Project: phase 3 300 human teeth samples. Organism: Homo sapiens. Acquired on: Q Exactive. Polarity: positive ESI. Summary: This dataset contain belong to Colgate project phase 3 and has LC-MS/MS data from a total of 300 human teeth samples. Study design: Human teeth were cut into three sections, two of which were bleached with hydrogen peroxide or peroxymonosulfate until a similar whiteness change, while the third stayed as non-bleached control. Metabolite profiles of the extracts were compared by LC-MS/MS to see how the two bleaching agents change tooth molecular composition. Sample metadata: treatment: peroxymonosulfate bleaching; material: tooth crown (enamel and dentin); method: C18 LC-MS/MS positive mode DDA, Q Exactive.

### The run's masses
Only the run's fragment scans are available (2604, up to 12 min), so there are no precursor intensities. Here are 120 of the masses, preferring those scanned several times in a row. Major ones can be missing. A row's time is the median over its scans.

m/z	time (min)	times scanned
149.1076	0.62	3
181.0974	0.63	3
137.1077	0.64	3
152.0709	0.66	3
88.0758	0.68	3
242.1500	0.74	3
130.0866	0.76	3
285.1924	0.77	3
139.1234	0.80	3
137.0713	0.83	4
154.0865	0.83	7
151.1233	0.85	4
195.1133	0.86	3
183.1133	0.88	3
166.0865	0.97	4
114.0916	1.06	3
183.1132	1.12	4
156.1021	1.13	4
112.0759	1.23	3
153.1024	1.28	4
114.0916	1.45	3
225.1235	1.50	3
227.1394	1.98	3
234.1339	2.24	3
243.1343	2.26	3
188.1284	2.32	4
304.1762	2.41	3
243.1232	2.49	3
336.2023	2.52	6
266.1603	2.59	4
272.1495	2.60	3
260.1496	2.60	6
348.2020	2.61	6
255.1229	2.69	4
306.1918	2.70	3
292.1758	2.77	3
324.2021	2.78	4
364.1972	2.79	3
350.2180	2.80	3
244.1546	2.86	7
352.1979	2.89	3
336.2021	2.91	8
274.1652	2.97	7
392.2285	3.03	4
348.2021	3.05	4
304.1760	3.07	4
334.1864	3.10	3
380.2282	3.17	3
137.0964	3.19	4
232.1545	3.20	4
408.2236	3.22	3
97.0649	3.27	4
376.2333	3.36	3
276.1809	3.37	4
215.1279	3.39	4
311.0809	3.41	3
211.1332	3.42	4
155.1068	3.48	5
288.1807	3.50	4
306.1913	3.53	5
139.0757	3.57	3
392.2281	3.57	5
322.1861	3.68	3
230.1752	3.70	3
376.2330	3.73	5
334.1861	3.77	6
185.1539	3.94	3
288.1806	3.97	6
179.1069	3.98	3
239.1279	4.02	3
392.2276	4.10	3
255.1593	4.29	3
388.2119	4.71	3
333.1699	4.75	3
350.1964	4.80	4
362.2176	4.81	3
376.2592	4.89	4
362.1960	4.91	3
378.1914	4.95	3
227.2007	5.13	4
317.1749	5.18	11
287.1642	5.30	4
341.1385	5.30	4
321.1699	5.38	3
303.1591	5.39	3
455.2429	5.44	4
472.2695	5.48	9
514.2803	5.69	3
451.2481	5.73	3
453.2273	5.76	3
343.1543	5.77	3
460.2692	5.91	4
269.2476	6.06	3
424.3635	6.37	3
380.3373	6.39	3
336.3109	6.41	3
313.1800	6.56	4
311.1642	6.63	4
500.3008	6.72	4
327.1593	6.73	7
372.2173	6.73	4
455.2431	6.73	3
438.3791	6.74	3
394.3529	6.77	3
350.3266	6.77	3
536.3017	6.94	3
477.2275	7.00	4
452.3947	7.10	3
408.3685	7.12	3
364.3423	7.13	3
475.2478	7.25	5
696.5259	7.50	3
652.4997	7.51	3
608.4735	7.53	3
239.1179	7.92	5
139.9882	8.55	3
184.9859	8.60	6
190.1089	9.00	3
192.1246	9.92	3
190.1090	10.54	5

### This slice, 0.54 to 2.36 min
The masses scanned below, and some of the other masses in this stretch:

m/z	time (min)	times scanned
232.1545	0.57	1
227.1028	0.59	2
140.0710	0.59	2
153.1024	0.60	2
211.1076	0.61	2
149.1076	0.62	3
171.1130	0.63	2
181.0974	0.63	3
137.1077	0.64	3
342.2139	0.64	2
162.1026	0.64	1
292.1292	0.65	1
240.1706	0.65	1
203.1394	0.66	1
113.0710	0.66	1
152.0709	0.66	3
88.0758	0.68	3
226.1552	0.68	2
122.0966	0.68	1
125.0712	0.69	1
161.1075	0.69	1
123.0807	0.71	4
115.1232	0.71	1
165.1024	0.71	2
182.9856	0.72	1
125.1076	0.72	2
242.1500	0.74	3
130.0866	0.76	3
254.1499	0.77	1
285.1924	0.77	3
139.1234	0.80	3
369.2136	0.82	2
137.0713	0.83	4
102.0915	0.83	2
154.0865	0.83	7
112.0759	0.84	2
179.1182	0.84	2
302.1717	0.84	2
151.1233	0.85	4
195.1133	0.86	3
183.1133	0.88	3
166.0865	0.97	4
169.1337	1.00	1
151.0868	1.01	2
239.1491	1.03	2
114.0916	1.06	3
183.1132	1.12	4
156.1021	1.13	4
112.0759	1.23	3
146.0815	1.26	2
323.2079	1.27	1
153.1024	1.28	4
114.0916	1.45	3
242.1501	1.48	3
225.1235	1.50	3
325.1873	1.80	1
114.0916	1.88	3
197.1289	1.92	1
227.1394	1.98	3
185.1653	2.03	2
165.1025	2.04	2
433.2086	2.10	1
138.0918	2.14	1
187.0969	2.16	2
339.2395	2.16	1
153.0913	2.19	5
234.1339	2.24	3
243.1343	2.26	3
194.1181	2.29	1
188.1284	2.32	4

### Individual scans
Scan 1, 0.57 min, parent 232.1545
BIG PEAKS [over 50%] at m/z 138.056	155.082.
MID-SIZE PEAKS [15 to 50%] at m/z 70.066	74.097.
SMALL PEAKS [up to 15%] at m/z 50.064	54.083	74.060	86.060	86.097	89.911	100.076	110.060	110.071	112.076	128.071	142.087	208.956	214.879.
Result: Composition C11H22NO4+; not identified further. This scan alone may not settle the call. Much of the strong signal is not assigned to this ion.

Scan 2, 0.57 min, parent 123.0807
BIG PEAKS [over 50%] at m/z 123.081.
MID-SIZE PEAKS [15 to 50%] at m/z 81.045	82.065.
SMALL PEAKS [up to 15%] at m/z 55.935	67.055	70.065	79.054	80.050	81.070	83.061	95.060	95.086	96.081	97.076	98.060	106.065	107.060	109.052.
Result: By mass alone: 107.060 C6H7N2+, 95.086 C7H11+, 95.060 C5H7N2+, 83.061 C4H7N2+, 82.065 C5H8N+, 81.070 C6H9+, 81.045 C4H5N2+, 80.050 C5H6N+, 79.054 C6H7+, 67.055 C5H7+. Formula: undetermined. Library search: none.

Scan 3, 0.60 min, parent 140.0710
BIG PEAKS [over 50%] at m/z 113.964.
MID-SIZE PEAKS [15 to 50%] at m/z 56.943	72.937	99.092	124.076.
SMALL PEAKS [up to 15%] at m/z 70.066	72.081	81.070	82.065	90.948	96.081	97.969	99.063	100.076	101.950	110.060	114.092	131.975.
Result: Composition C7H10NO2+; not identified further. Another ion of the same compound would help confirm this. Much of the strong signal is not assigned to this ion.

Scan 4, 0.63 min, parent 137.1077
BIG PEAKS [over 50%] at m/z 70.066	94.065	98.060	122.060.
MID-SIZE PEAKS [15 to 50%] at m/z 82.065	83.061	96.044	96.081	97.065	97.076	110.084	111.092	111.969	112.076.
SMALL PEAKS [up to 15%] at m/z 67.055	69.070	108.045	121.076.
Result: Ion formula probably C8H13N2+. Estimated probability 0.80.
Annotated peaks:
121.076 C7H9N2+ (CH4 lost)
111.092 C6H11N2+ (C2H2 lost)
97.076 C5H9N2+ (C3H4 lost)
96.081 C6H10N+ (C2H3N lost)
94.065 C6H8N+ (C2H5N lost)
83.061 C4H7N2+ (C4H6 lost)
82.065 C5H8N+ (C3H5N lost)
70.066 C4H8N+ (C4H5N lost)
69.070 C5H9+ (C3H4N2 lost)
67.055 C5H7+ (C3H6N2 lost)

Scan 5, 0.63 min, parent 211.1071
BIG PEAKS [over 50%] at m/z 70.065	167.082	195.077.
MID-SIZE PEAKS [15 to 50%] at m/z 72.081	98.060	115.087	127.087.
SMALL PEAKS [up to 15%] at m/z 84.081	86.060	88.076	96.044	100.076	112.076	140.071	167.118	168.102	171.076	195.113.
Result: Ion formula probably C10H15N2O3+. This scan alone may not settle the call. Estimated probability 0.84.
Annotated peaks:
195.077 C9H11N2O3+ (CH4 lost)
171.076 C7H11N2O3+ (C3H4 lost)
168.102 C9H14NO2+ (HNCO lost)
167.118 C9H15N2O+ (CO2 lost)
167.082 C8H11N2O2+ (C2H4O lost)
140.071 C7H10NO2+ (C3H5NO lost)
127.087 C6H11N2O+ (C4H4O2 lost)
115.087 C5H11N2O+ (C5H4O2 lost)
112.076 C6H10NO+ (C4H5NO2 lost)
100.076 C5H10NO+
98.060 C5H8NO+
96.044 C5H6NO+
88.076 C4H10NO+
86.060 C4H8NO+
84.081 C5H10N+
72.081 C4H10N+
70.065 C4H8N+

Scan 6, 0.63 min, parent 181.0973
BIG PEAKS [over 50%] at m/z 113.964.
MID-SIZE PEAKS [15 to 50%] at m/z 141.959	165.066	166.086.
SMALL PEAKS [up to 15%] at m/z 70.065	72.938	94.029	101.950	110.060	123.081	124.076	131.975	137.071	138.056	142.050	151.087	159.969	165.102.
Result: Composition C9H13N2O2+; not identified further. This scan alone may not settle the call. Much of the strong signal is not assigned to this ion.

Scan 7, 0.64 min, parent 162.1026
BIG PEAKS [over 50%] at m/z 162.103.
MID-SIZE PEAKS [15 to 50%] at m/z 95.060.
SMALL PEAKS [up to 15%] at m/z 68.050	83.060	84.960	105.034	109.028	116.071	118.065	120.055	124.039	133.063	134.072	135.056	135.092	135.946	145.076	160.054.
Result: C9H12N3+; most likely C9H11N3 as [M+H]+. No structure assigned. Estimated probability 0.76.
Annotated peaks:
162.103 C9H12N3+ precursor
145.076 C9H9N2+ (NH3 lost)
135.092 C8H11N2+ (HCN lost)
134.072 C7H8N3+ (C2H4 lost)
120.055 C6H6N3+ (C3H6 lost)
118.065 C8H8N+ (CH4N2 lost)
95.060 C5H7N2+ (C4H5N lost)
83.060 C4H7N2+ (C5H5N lost)
68.050 C4H6N+ (C5H6N2 lost)

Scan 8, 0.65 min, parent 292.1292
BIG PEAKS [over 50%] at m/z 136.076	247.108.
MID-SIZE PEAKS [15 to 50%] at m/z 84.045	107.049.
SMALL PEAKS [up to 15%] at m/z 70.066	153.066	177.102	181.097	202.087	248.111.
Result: Ion formula probably C14H18N3O4+. Estimated probability 0.76. Likely class: Carboxylic acids and derivatives.
Annotated peaks:
247.108 C13H15N2O3+ (CH3NO lost)
202.087 C12H12NO2+ (C2H6N2O2 lost)
153.066 C7H9N2O2+
136.076 C8H10NO+
107.049 C7H7O+
84.045 C4H6NO+
70.066 C4H8N+

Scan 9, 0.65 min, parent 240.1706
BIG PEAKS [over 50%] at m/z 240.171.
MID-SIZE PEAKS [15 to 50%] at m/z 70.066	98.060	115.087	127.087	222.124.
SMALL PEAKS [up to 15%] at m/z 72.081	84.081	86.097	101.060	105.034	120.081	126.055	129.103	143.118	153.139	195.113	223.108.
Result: Ion formula probably C12H22N3O2+. Estimated probability 0.69.
Annotated peaks:
240.171 C12H22N3O2+ precursor
195.113 C10H15N2O2+ (C2H7N lost)
153.139 C9H17N2+ (C3H5NO2 lost)
143.118 C7H15N2O+ (C5H7NO lost)
129.103 C6H13N2O+
127.087 C6H11N2O+
126.055 C6H8NO2+
120.081 C8H10N+
115.087 C5H11N2O+
105.034 C7H5O+
101.060 C5H9O2+
98.060 C5H8NO+
86.097 C5H12N+
84.081 C5H10N+
72.081 C4H10N+
70.066 C4H8N+

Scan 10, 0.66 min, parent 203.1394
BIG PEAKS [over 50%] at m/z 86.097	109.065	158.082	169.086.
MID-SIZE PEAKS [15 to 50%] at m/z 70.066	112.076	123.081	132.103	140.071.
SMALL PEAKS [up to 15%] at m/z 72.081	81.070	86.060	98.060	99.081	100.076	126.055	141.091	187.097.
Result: C9H19N2O3+; most likely C9H18N2O3 as [M+H]+. No structure assigned. Estimated probability 0.73. Likely class: Carboxylic acids and derivatives.
Annotated peaks:
158.082 C7H12NO3+ (C2H7N lost)
141.091 C8H13O2+ (CH6N2O lost)
140.071 C7H10NO2+
132.103 C6H14NO2+ (C3H5NO lost)
126.055 C6H8NO2+
112.076 C6H10NO+ (C3H9NO2 lost)
109.065 C7H9O+
100.076 C5H10NO+
99.081 C6H11O+
98.060 C5H8NO+
86.097 C5H12N+
86.060 C4H8NO+
81.070 C6H9+
72.081 C4H10N+
70.066 C4H8N+
Chance of each structure for C9H18N2O3 [M+H]+:
0.06 Ala-Ile, CCC(C)C(NC(=O)C(C)N)C(=O)O
0.04 Ala-Leu, CC(C)CC(NC(=O)C(C)N)C(=O)O
0.90 not listed

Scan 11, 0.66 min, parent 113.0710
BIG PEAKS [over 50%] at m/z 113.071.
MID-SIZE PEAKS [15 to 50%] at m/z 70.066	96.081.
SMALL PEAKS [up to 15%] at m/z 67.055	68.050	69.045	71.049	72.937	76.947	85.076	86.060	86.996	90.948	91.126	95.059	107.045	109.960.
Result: C5H9N2O+; most likely C5H8N2O as [M+H]+. No structure assigned. Estimated probability 0.74.
Annotated peaks:
113.071 C5H9N2O+ precursor
86.060 C4H8NO+ (HCN lost)
85.076 C4H9N2+ (CO lost)
71.049 C4H7O+ (CH2N2 lost)
70.066 C4H8N+ (HNCO lost)
69.045 C3H5N2+ (C2H4O lost)
68.050 C4H6N+ (CH3NO lost)

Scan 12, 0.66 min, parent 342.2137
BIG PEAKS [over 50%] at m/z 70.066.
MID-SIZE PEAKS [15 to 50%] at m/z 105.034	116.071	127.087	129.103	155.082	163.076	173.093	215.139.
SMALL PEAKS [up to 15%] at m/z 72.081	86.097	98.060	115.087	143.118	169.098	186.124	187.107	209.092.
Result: C15H28N5O4+; most likely C15H27N5O4 as [M+H]+. No structure assigned. Estimated probability 0.86.
Annotated peaks:
215.139 C10H19N2O3+
209.092 C10H13N2O3+
187.107 C8H15N2O3+
186.124 C8H16N3O2+
173.093 C7H13N2O3+
169.098 C8H13N2O2+
163.076 C10H11O2+
155.082 C7H11N2O2+
143.118 C7H15N2O+
129.103 C6H13N2O+
127.087 C6H11N2O+
116.071 C5H10NO2+
115.087 C5H11N2O+
105.034 C7H5O+
98.060 C5H8NO+
86.097 C5H12N+
72.081 C4H10N+
70.066 C4H8N+

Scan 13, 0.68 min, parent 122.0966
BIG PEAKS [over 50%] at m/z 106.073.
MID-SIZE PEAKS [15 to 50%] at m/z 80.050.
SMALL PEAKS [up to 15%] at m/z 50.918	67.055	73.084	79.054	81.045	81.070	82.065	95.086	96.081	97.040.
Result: C8H12N+; most likely C8H11N as [M+H]+. No structure assigned. Much of the strong signal is not assigned to this ion.

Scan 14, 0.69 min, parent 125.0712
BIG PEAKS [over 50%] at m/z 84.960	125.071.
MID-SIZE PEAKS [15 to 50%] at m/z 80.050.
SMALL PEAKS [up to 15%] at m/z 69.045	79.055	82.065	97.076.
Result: Ion formula probably C6H9N2O+.

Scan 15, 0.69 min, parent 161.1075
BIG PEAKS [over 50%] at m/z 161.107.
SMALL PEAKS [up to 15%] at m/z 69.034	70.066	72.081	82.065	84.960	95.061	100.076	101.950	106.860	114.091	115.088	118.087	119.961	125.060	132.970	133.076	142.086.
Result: Composition C10H13N2+; not identified further. This scan alone may not settle the call.

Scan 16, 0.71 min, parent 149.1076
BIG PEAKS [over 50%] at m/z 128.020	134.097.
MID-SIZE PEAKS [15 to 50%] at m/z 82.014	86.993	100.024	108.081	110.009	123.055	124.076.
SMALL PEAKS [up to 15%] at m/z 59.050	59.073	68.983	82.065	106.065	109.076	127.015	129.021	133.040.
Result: Composition C9H13N2+; not identified further. This scan alone may not settle the call. Much of the strong signal is not assigned to this ion.

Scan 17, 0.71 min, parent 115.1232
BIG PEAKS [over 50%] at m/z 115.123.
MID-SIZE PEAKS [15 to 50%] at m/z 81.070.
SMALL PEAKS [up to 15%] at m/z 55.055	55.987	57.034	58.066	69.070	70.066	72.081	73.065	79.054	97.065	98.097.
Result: C6H15N2+; most likely C6H14N2 as [M+H]+. No structure assigned.

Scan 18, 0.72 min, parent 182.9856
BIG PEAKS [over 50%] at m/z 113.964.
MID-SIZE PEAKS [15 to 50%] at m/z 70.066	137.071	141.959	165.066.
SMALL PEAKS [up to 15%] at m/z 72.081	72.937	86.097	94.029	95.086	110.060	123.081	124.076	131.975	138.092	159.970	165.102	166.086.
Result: Likely iron adduct ion: FeC5H7N2O2+. Estimated probability 0.70.

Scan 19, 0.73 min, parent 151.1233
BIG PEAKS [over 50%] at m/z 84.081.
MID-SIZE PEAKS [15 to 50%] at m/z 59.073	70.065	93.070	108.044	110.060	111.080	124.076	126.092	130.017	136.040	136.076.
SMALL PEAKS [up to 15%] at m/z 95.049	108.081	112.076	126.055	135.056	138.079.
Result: Ion formula probably C9H15N2+. Much of the strong signal is not assigned to this ion.

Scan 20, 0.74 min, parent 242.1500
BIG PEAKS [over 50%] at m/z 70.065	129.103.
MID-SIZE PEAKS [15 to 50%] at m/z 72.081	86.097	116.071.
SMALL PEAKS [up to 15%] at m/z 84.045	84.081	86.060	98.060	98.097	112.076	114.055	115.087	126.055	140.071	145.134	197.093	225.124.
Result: Composition C11H20N3O3+; not identified further. Estimated probability 0.91. Likely class: Carboxylic acids and derivatives.
Annotated peaks:
225.124 C11H17N2O3+ (NH3 lost)
197.093 C9H13N2O3+ (C2H7N lost)
145.134 C7H17N2O+ (C4H3NO2 lost)
140.071 C7H10NO2+
129.103 C6H13N2O+
126.055 C6H8NO2+
116.071 C5H10NO2+
115.087 C5H11N2O+
114.055 C5H8NO2+
112.076 C6H10NO+
98.097 C6H12N+
98.060 C5H8NO+
86.097 C5H12N+
86.060 C4H8NO+
84.081 C5H10N+
84.045 C4H6NO+
72.081 C4H10N+
70.065 C4H8N+

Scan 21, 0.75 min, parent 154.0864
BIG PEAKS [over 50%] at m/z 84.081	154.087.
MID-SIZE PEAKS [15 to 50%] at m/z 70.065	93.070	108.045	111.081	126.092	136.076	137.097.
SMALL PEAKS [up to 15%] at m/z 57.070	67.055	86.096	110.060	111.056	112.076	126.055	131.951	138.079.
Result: Composition C8H12NO2+; not identified further. Estimated probability 1.00.
Annotated peaks:
154.087 C8H12NO2+ precursor
136.076 C8H10NO+ (H2O lost)
126.092 C7H12NO+ (CO lost)
126.055 C6H8NO2+ (C2H4 lost)
112.076 C6H10NO+ (C2H2O lost)
111.081 C7H11O+ (HNCO lost)
110.060 C6H8NO+ (C2H4O lost)
108.045 C6H6NO+ (C2H6O lost)
93.070 C7H9+ (CH3NO2 lost)
84.081 C5H10N+ (C3H2O2 lost)
70.065 C4H8N+ (C4H4O2 lost)
67.055 C5H7+ (C3H5NO2 lost)
57.070 C4H9+ (C4H3NO2 lost)

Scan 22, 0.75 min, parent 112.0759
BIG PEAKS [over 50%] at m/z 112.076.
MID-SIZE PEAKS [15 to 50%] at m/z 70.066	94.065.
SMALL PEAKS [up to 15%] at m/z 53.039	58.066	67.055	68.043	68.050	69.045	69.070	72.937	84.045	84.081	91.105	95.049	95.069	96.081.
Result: Composition C6H10NO+; not identified further. Estimated probability 1.00.
Annotated peaks:
112.076 C6H10NO+ precursor
95.049 C6H7O+ (NH3 lost)
94.065 C6H8N+ (H2O lost)
84.081 C5H10N+ (CO lost)
84.045 C4H6NO+ (C2H4 lost)
70.066 C4H8N+ (C2H2O lost)
69.070 C5H9+ (HNCO lost)
68.050 C4H6N+ (C2H4O lost)
67.055 C5H7+ (CH3NO lost)
58.066 C3H8N+ (C3H2O lost)
53.039 C4H5+ (C2H5NO lost)

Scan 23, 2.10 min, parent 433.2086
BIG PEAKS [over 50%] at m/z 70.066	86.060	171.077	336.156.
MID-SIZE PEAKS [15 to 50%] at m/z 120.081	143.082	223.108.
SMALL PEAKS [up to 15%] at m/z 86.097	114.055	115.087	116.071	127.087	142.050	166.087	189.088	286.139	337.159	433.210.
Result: C21H29N4O6+; most likely C21H28N4O6 as [M+H]+. No structure assigned. Estimated probability 1.00.
Annotated peaks:
433.210 C21H29N4O6+ precursor
336.156 C16H22N3O5+ (C5H7NO lost)
286.139 C12H20N3O5+
223.108 C11H15N2O3+
189.088 C7H13N2O4+
171.077 C7H11N2O3+
166.087 C9H12NO2+
143.082 C6H11N2O2+
142.050 C6H8NO3+
127.087 C6H11N2O+
120.081 C8H10N+
116.071 C5H10NO2+
115.087 C5H11N2O+
114.055 C5H8NO2+
86.097 C5H12N+
86.060 C4H8NO+
70.066 C4H8N+
Chance of each structure for C21H28N4O6 [M+H]+:
0.21 O=C(CNC(=O)C1CC(O)CN1C(=O)C1CCCN1)NC(Cc1ccccc1)C(=O)O (in silico)
0.79 not listed

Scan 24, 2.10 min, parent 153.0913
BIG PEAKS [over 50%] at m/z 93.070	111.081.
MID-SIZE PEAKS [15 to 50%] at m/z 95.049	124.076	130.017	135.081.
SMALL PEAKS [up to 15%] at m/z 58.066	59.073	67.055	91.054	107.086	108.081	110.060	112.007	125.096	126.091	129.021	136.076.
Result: Composition C9H13O2+; not identified further. Estimated probability 0.99.
Annotated peaks:
135.081 C9H11O+ (H2O lost)
125.096 C8H13O+ (CO lost)
111.081 C7H11O+ (C2H2O lost)
107.086 C8H11+ (CH2O2 lost)
95.049 C6H7O+ (C3H6O lost)
93.070 C7H9+ (C2H4O2 lost)
91.054 C7H7+ (C2H6O2 lost)
67.055 C5H7+ (C4H6O2 lost)

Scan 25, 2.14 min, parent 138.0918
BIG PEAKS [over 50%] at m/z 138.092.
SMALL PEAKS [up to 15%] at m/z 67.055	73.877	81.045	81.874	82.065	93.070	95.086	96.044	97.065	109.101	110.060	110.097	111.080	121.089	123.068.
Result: Composition C8H12NO+; not identified further. Estimated probability 0.94.
Annotated peaks:
138.092 C8H12NO+ precursor
121.089 C8H11N+•
111.080 C7H11O+ (HCN lost)
110.097 C7H12N+ (CO lost)
110.060 C6H8NO+ (C2H4 lost)
97.065 C6H9O+ (C2H3N lost)
96.044 C5H6NO+ (C3H6 lost)
95.086 C7H11+ (HNCO lost)
93.070 C7H9+ (CH3NO lost)
82.065 C5H8N+ (C3H4O lost)
67.055 C5H7+ (C3H5NO lost)

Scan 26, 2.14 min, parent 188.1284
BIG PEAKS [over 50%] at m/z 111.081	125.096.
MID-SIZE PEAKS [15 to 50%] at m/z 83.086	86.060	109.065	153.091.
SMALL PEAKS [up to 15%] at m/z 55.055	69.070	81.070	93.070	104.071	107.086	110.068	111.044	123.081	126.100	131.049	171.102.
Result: C9H18NO3+; most likely C9H14O3 as [M+NH4]+. No structure assigned. Estimated probability 0.92. Likely class: Lactones.
Annotated peaks:
171.102 C9H15O3+ (NH3 lost)
153.091 C9H13O2+ (H2O + NH3 lost)
125.096 C8H13O+ (CH5NO2 lost)
111.081 C7H11O+ (C2H7NO2 lost)
111.044 C6H7O2+
109.065 C7H9O+
107.086 C8H11+
93.070 C7H9+
83.086 C6H11+
81.070 C6H9+
69.070 C5H9+
55.055 C4H7+
Chance of each structure for C9H14O3 [M+NH4]+:
0.06 5-acetyl-4,4,5-trimethyloxolan-2-one, CC(=O)C1(C)OC(=O)CC1(C)C
0.04 7-acetyl-7-methyloxepan-2-one, CC(=O)C1(C)CCCCC(=O)O1
0.90 not listed

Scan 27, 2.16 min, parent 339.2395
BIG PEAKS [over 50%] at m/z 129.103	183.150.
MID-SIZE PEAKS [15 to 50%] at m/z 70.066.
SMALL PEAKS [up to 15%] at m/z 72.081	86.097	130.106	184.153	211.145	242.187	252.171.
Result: C17H31N4O3+; most likely C17H30N4O3 as [M+H]+. No structure assigned. Estimated probability 0.96. Likely class: Carboxylic acids and derivatives.
Annotated peaks:
252.171 C13H22N3O2+ (C4H9NO lost)
242.187 C12H24N3O2+ (C5H7NO lost)
211.145 C11H19N2O2+
183.150 C10H19N2O+
129.103 C6H13N2O+
86.097 C5H12N+
72.081 C4H10N+
70.066 C4H8N+

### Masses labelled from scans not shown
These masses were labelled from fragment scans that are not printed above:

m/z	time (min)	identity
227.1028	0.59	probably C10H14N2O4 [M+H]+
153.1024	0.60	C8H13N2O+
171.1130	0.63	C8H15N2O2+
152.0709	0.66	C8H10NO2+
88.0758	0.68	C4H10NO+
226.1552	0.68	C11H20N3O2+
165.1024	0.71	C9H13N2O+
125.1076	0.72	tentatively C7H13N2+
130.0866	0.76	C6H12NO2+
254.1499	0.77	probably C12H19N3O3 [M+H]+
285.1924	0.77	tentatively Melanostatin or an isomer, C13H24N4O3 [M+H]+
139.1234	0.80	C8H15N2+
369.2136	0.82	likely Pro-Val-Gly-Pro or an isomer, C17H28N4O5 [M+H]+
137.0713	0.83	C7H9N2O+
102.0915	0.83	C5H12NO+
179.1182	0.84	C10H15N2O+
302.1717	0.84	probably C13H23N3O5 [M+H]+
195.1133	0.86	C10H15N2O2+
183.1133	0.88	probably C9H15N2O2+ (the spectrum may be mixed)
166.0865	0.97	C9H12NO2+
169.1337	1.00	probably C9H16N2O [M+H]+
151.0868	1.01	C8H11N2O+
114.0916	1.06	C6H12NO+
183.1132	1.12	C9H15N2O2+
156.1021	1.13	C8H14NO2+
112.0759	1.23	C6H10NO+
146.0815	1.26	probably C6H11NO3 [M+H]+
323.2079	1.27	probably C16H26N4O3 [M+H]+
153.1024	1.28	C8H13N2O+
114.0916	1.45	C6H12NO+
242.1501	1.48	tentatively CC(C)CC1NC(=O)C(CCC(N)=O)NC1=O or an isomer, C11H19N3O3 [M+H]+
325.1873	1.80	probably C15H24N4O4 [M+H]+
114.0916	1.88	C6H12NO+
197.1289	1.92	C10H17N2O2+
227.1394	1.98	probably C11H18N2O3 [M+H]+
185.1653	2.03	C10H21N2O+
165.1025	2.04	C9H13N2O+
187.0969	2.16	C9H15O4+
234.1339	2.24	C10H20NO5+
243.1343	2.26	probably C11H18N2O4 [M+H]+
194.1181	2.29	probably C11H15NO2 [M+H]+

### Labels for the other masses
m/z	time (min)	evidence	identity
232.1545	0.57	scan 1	probably C11H22NO4+ (the spectrum may be mixed)
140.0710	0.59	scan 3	probably C7H10NO2+ (the spectrum may be mixed)
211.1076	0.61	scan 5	tentatively C10H15N2O3+
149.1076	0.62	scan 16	probably C9H13N2+ (the spectrum may be mixed)
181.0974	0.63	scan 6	probably C9H13N2O2+ (the spectrum may be mixed)
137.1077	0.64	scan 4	tentatively C8H13N2+
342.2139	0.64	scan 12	probably C15H27N5O4 [M+H]+
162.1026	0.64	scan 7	probably C9H11N3 [M+H]+
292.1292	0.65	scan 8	tentatively C14H18N3O4+
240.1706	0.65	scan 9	tentatively C12H22N3O2+
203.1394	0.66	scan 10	probably C9H18N2O3 [M+H]+
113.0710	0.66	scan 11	probably C5H8N2O [M+H]+
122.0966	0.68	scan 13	probably C8H11N [M+H]+ (the spectrum may be mixed)
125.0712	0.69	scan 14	tentatively C6H9N2O+
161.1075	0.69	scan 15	probably C10H13N2+
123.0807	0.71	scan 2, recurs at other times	unlabelled (perhaps background, or a peak's tail)
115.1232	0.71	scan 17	probably C6H14N2 [M+H]+
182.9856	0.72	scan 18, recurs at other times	probably an iron adduct ion (perhaps background, or a peak's tail)
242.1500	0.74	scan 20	C11H20N3O3+
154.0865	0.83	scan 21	C8H12NO2+
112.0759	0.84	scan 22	C6H10NO+
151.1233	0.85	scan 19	tentatively C9H15N2+ (the spectrum may be mixed)
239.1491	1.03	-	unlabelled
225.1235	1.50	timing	probably [M+H-NH3]+ of the molecule that gives 242.1501 (tentatively CC(C)CC1NC(=O)C(CCC(N)=O)NC1=O or an isomer)
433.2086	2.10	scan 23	probably C21H28N4O6 [M+H]+
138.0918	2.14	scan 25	C8H12NO+
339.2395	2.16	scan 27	probably C17H30N4O3 [M+H]+
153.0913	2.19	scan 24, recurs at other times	C9H13O2+ (perhaps background, or a peak's tail)
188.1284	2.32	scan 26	probably C9H14O3 [M+NH4]+

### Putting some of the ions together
- At 1.48 min, 2 masses probably come from one molecule, tentatively CC(C)CC1NC(=O)C(CCC(N)=O)NC1=O or an isomer (C11H19N3O3): 242.1501 [M+H]+ and 225.1235 [M+H-NH3]+.